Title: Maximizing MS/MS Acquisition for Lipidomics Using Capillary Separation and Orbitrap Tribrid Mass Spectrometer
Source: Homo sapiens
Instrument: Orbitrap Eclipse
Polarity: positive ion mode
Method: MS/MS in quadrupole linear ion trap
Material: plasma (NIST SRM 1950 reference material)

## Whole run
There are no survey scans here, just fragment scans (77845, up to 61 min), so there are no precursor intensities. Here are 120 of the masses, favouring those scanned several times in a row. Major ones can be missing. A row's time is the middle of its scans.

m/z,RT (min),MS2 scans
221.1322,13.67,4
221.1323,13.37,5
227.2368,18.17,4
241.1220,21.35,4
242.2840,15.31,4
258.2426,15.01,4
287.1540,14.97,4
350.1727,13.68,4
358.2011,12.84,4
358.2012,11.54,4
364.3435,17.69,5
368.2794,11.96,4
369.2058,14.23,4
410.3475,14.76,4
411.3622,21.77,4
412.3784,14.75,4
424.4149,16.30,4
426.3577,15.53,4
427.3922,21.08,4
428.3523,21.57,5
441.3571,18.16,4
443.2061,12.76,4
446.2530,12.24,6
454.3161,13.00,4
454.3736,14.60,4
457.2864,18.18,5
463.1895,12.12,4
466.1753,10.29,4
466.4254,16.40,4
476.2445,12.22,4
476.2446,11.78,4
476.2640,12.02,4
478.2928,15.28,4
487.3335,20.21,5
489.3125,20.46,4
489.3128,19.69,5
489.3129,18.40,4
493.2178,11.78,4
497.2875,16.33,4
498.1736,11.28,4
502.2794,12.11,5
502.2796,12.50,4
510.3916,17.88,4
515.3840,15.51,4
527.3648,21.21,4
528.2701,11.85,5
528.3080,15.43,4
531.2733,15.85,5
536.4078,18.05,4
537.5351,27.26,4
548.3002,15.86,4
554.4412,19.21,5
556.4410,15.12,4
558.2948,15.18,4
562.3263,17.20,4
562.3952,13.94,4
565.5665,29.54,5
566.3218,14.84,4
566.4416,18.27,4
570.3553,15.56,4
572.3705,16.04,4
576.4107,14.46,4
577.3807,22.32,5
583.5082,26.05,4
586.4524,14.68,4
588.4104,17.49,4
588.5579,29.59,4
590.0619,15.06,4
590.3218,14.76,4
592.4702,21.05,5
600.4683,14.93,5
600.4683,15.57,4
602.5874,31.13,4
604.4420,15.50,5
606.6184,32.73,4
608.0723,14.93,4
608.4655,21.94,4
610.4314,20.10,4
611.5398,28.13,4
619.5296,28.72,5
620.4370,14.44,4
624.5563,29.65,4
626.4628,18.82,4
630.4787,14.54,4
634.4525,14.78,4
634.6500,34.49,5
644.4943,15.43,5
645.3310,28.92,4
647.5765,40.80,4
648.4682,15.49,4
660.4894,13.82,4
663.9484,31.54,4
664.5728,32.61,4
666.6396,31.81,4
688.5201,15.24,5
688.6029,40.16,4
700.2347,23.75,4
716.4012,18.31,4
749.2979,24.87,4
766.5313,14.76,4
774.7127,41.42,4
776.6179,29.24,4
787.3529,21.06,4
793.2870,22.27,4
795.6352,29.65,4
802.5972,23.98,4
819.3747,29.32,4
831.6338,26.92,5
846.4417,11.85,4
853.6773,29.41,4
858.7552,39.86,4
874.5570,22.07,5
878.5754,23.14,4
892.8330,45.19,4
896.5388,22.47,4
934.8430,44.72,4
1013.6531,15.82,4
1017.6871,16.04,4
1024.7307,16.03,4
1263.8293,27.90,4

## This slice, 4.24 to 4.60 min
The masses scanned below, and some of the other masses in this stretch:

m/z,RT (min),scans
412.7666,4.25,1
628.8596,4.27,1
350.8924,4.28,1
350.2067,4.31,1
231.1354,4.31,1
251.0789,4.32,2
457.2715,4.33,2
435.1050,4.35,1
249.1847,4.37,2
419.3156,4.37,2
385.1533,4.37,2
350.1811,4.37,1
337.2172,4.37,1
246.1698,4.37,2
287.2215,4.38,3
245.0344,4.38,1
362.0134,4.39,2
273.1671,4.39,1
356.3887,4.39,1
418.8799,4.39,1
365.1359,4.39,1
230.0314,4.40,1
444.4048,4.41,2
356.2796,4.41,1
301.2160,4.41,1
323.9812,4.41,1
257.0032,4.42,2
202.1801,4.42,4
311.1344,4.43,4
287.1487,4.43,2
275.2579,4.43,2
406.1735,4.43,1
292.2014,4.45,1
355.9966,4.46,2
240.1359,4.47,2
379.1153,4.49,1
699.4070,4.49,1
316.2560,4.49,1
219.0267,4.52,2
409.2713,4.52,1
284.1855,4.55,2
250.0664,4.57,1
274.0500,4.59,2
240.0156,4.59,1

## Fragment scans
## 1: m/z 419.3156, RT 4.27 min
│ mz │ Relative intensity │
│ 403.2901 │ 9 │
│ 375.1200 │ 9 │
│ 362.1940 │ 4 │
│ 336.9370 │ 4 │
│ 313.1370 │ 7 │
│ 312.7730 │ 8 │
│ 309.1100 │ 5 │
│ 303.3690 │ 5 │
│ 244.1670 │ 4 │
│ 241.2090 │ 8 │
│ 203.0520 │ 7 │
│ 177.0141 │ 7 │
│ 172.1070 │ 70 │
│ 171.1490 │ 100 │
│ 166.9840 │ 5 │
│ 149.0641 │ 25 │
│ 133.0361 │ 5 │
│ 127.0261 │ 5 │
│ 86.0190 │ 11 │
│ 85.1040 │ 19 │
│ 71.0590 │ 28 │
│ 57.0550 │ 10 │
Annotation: Ion formula probably C26H43O4+. This scan alone may not settle the call. Much of the strong signal is not assigned to this ion.

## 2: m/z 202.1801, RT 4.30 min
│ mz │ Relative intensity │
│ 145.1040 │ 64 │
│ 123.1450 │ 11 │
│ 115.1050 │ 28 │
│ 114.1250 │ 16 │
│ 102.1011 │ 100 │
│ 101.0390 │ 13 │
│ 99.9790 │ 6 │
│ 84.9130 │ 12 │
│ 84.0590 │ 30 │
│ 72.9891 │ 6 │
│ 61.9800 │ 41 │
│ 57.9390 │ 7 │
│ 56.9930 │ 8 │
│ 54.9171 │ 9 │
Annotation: Ion formula probably C11H24NO2+. Much of the strong signal is not assigned to this ion.

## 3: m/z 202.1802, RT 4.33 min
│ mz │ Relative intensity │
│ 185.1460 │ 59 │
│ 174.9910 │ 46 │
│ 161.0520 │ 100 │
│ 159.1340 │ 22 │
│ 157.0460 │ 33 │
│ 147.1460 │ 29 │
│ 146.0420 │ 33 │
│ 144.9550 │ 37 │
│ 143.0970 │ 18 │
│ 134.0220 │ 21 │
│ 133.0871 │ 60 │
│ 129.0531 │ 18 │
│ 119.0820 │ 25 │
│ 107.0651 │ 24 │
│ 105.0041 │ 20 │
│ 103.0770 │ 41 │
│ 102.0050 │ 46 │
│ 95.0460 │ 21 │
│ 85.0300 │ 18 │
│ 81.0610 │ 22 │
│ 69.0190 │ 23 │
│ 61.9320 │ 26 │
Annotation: Ion formula probably C11H24NO2+. Much of the strong signal is not assigned to this ion.

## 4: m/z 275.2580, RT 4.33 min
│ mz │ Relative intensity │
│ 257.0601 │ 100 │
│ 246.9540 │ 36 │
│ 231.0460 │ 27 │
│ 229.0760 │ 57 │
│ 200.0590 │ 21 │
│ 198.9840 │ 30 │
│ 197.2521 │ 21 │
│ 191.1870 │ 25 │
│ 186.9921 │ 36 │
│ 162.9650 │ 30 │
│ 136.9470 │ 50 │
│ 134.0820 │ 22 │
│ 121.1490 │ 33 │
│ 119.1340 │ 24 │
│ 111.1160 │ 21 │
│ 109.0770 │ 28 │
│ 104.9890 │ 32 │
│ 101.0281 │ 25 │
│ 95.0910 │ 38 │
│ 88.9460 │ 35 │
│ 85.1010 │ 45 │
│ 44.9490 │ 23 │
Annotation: Not annotated.

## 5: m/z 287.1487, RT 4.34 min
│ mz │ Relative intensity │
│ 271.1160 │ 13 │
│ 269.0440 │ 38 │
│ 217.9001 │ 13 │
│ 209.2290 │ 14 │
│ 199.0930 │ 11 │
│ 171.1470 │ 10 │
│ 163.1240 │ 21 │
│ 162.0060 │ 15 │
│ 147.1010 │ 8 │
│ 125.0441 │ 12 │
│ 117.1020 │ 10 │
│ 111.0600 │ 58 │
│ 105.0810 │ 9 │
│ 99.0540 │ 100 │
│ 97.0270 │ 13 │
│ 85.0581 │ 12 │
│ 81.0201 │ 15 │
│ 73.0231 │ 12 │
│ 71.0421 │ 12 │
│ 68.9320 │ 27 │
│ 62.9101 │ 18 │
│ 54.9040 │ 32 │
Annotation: No confident match or formula.

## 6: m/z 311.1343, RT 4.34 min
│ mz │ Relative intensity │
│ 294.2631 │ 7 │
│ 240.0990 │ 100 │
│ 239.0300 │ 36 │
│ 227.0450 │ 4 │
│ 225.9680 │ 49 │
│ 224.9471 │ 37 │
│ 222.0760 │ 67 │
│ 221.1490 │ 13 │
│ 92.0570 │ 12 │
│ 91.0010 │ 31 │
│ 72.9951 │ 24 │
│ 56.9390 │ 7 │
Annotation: Reads as siloxane background ion. This scan alone may not settle the call.

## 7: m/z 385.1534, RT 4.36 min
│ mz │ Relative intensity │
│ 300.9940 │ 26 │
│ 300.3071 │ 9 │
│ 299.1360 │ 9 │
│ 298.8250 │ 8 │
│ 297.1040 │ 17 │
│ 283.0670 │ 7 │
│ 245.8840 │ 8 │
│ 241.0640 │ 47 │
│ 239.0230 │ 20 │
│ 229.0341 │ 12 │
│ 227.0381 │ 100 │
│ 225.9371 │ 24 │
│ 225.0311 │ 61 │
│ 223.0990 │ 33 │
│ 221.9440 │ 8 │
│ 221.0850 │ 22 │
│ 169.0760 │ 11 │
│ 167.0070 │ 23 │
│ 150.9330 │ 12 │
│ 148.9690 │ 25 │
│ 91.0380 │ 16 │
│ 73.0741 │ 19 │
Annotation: Mass differences fit C6H10O5 to 223.0990.

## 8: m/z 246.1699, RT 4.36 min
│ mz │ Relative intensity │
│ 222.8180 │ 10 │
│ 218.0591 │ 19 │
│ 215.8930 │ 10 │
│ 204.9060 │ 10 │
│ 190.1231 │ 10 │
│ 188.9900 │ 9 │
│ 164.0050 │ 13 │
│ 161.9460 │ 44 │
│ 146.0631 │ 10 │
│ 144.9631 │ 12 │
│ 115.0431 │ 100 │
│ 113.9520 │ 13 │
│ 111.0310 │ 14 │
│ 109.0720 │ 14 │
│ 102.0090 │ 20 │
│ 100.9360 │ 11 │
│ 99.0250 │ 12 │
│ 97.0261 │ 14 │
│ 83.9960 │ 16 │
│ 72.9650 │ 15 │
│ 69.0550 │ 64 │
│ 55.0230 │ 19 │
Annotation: Ion formula probably C12H24NO4+.

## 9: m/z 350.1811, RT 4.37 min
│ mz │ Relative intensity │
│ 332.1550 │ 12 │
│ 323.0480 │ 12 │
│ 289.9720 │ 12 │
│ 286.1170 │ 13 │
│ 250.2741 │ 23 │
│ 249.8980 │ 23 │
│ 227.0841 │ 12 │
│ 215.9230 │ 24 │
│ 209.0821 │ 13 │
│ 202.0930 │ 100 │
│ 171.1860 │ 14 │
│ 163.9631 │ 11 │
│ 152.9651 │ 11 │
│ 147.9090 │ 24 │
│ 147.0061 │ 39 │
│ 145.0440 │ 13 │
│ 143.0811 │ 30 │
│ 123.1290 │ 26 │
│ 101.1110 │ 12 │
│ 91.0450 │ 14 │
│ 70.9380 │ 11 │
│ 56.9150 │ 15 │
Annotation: No annotation.

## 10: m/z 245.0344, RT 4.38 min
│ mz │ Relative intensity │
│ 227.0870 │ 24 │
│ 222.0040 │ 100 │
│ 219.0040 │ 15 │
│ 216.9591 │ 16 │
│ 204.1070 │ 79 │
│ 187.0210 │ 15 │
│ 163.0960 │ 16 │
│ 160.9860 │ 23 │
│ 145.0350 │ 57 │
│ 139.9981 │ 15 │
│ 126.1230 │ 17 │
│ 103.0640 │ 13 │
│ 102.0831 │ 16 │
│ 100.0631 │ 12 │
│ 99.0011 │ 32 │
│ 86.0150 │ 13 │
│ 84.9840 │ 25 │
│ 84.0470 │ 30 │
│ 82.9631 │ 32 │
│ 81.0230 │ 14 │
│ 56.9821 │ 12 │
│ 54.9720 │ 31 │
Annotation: No annotation.

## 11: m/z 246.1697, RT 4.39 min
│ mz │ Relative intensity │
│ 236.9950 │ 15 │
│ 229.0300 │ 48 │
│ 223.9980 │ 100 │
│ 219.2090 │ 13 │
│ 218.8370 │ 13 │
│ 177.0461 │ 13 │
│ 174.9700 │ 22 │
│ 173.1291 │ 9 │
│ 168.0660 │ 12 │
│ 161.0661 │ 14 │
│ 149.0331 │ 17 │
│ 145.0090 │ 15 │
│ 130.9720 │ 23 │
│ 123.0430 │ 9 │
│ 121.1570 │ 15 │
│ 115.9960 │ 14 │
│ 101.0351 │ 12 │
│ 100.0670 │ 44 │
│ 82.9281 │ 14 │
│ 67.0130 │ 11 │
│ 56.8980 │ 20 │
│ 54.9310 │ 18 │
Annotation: Ion formula probably C12H24NO4+. This scan alone may not settle the call. Much of the strong signal is not assigned to this ion.

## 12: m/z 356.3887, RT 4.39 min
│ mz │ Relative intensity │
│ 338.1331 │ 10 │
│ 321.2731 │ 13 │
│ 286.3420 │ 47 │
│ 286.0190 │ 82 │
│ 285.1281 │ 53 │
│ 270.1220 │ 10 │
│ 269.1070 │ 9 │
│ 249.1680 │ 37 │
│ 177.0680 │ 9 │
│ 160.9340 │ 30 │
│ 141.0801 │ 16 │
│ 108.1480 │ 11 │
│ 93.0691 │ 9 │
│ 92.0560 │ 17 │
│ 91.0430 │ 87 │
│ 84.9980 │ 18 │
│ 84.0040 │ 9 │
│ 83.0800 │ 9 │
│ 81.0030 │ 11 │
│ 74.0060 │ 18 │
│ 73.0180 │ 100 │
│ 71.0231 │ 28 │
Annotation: No confident match or formula.

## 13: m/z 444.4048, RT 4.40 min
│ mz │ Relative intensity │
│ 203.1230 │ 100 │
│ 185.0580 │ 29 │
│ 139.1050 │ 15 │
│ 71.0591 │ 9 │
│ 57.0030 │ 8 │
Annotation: Composition C26H54NO4+; not identified further. Much of the strong signal is not assigned to this ion.

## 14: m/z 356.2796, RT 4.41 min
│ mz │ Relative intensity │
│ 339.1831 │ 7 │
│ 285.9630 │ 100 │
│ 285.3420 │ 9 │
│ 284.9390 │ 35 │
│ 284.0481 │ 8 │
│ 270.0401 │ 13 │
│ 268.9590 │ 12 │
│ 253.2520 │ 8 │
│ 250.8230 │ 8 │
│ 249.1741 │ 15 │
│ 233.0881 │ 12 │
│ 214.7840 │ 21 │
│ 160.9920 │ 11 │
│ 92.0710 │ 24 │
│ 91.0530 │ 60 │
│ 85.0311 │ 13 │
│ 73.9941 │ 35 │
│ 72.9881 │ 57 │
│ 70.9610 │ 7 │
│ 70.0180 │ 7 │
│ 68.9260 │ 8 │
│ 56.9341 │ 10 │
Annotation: Ion formula probably C20H38NO4+. Much of the strong signal is not assigned to this ion.

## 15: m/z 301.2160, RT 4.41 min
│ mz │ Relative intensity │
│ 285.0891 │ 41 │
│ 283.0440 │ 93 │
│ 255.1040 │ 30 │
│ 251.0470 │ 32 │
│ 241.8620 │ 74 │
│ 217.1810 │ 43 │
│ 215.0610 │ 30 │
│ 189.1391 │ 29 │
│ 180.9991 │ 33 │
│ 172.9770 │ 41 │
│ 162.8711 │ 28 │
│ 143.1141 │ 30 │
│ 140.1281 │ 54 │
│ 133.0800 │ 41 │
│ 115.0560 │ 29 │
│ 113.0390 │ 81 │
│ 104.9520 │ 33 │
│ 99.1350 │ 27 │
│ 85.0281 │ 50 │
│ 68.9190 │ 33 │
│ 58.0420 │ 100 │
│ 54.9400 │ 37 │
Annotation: Ion formula probably C20H29O2+.

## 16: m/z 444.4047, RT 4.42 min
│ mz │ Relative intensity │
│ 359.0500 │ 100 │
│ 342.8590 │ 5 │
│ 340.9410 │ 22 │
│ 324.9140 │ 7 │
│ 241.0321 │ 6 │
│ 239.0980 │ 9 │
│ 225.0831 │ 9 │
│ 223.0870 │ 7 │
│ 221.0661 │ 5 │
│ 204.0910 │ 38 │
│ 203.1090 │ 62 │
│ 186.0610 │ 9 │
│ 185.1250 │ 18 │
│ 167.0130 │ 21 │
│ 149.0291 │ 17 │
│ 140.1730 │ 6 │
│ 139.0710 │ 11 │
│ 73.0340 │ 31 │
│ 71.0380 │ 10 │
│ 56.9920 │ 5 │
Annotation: Ion formula probably C26H54NO4+. Much of the strong signal is not assigned to this ion.

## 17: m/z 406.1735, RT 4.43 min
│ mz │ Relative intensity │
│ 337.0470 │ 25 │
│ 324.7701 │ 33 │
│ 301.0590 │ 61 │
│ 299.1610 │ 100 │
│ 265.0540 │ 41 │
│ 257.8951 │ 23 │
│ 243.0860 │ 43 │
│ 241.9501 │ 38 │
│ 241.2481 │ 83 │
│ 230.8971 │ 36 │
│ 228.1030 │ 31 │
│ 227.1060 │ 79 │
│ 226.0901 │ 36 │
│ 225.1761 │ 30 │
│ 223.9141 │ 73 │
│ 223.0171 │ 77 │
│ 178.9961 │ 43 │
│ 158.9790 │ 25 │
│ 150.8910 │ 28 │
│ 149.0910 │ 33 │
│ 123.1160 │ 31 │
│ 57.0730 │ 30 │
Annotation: Not annotated.

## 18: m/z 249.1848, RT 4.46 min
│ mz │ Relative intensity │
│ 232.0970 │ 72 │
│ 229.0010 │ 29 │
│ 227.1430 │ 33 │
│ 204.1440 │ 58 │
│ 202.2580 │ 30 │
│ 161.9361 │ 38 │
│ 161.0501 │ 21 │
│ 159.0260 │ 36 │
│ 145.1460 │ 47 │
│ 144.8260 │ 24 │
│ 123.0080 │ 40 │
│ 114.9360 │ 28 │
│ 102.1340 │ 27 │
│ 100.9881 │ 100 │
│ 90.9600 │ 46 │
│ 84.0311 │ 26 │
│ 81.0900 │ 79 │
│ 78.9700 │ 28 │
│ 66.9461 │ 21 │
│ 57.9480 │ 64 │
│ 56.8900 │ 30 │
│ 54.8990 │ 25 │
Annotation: Ion formula probably C16H25O2+. Possibly formed in the source. Much of the strong signal is not assigned to this ion.

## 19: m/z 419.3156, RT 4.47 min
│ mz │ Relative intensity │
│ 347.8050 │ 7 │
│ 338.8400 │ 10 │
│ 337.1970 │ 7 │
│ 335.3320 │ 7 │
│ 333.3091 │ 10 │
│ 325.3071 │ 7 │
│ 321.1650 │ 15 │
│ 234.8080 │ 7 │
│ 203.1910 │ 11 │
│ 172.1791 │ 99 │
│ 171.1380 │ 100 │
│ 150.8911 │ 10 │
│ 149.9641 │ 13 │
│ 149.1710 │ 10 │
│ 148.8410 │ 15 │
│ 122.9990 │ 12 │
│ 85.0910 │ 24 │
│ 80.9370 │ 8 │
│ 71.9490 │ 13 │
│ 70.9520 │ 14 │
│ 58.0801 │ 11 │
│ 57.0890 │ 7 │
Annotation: Ion formula probably C26H43O4+. Much of the strong signal is not assigned to this ion.

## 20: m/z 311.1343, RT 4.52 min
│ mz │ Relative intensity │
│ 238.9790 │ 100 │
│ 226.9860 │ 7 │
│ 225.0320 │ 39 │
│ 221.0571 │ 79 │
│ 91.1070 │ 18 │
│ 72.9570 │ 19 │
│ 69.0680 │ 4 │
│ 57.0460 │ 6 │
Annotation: Reads as siloxane background ion. This scan alone may not settle the call.

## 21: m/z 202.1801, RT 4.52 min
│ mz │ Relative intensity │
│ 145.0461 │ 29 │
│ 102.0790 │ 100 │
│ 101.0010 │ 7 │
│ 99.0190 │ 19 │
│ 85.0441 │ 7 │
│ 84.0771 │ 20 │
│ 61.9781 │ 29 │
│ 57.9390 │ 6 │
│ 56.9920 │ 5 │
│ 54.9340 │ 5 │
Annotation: Ion formula probably C11H24NO2+. Much of the strong signal is not assigned to this ion.

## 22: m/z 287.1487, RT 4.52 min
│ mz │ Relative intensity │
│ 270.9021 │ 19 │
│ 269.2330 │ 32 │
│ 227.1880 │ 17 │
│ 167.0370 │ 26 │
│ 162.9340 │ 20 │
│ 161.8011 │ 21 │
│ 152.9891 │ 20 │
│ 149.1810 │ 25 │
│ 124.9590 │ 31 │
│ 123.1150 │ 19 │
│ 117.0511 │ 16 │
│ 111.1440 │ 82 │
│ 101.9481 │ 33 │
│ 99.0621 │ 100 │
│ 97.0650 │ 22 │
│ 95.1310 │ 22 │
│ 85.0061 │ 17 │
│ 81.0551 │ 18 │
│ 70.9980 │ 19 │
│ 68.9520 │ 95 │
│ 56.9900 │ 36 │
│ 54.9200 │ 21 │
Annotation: Unassigned.

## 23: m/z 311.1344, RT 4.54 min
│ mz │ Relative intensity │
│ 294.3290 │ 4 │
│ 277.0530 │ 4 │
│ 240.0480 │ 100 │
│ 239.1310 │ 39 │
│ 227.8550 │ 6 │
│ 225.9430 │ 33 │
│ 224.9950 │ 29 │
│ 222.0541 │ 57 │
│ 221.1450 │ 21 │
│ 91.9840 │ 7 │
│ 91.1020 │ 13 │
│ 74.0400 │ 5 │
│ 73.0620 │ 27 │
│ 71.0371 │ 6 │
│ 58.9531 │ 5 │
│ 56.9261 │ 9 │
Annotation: Reads as siloxane background ion. This scan alone may not settle the call.

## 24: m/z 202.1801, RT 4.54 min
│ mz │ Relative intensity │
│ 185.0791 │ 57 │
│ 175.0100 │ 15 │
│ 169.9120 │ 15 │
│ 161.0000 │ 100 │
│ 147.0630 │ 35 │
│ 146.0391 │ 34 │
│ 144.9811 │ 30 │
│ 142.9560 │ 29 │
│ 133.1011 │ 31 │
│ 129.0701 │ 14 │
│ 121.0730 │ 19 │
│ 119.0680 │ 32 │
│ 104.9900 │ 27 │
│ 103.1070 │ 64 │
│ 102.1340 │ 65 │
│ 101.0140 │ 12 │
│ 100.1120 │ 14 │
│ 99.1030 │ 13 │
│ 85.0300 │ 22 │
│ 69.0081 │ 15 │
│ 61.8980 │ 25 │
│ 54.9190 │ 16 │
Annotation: Ion formula probably C11H24NO2+. Much of the strong signal is not assigned to this ion.

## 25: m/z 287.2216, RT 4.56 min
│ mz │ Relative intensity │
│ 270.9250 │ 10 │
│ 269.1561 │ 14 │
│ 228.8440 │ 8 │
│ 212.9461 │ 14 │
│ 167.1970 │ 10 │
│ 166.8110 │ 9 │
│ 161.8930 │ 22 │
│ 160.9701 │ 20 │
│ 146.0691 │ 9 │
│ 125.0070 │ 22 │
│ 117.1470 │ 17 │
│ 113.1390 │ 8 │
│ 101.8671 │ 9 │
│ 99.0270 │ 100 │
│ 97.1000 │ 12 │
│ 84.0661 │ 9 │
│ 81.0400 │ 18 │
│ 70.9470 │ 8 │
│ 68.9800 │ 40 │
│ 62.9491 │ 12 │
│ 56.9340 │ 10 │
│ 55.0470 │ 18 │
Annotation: Ion formula probably C16H31O4+. Much of the strong signal is not assigned to this ion.

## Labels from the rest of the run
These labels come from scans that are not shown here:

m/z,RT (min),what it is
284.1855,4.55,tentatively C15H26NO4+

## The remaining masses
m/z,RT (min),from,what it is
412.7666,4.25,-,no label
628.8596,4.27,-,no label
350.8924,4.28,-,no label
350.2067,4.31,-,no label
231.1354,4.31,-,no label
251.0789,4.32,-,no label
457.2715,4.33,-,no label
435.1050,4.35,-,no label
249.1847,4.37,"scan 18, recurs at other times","tentatively C16H25O2+ (the spectrum may be mixed) (perhaps background, or a peak's tail)"
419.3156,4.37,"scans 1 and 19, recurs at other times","tentatively C26H43O4+ (the spectrum may be mixed) (perhaps background, or a peak's tail)"
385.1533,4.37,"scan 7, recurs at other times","no label (perhaps background, or a peak's tail)"
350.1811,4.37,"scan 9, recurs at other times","no label (perhaps background, or a peak's tail)"
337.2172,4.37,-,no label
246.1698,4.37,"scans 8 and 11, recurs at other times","tentatively C12H24NO4+ (perhaps background, or a peak's tail)"
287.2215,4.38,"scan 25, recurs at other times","tentatively C16H31O4+ (the spectrum may be mixed) (perhaps background, or a peak's tail)"
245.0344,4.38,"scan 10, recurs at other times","no label (perhaps background, or a peak's tail)"
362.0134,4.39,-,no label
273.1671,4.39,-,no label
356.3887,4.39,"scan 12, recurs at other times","no label (perhaps background, or a peak's tail)"
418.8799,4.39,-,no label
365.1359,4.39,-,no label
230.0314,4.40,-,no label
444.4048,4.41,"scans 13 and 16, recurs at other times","probably C26H54NO4+ (the spectrum may be mixed) (perhaps background, or a peak's tail)"
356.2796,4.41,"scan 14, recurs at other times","tentatively C20H38NO4+ (the spectrum may be mixed) (perhaps background, or a peak's tail)"
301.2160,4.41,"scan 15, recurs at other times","tentatively C20H29O2+ (perhaps background, or a peak's tail)"
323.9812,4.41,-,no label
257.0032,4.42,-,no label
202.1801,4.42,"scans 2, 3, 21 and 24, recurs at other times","tentatively C11H24NO2+ (the spectrum may be mixed) (perhaps background, or a peak's tail)"
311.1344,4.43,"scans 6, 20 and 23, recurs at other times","probably a siloxane background ion (perhaps background, or a peak's tail)"
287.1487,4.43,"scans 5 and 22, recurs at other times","no label (perhaps background, or a peak's tail)"
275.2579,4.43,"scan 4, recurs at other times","no label (perhaps background, or a peak's tail)"
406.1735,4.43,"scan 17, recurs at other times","no label (perhaps background, or a peak's tail)"
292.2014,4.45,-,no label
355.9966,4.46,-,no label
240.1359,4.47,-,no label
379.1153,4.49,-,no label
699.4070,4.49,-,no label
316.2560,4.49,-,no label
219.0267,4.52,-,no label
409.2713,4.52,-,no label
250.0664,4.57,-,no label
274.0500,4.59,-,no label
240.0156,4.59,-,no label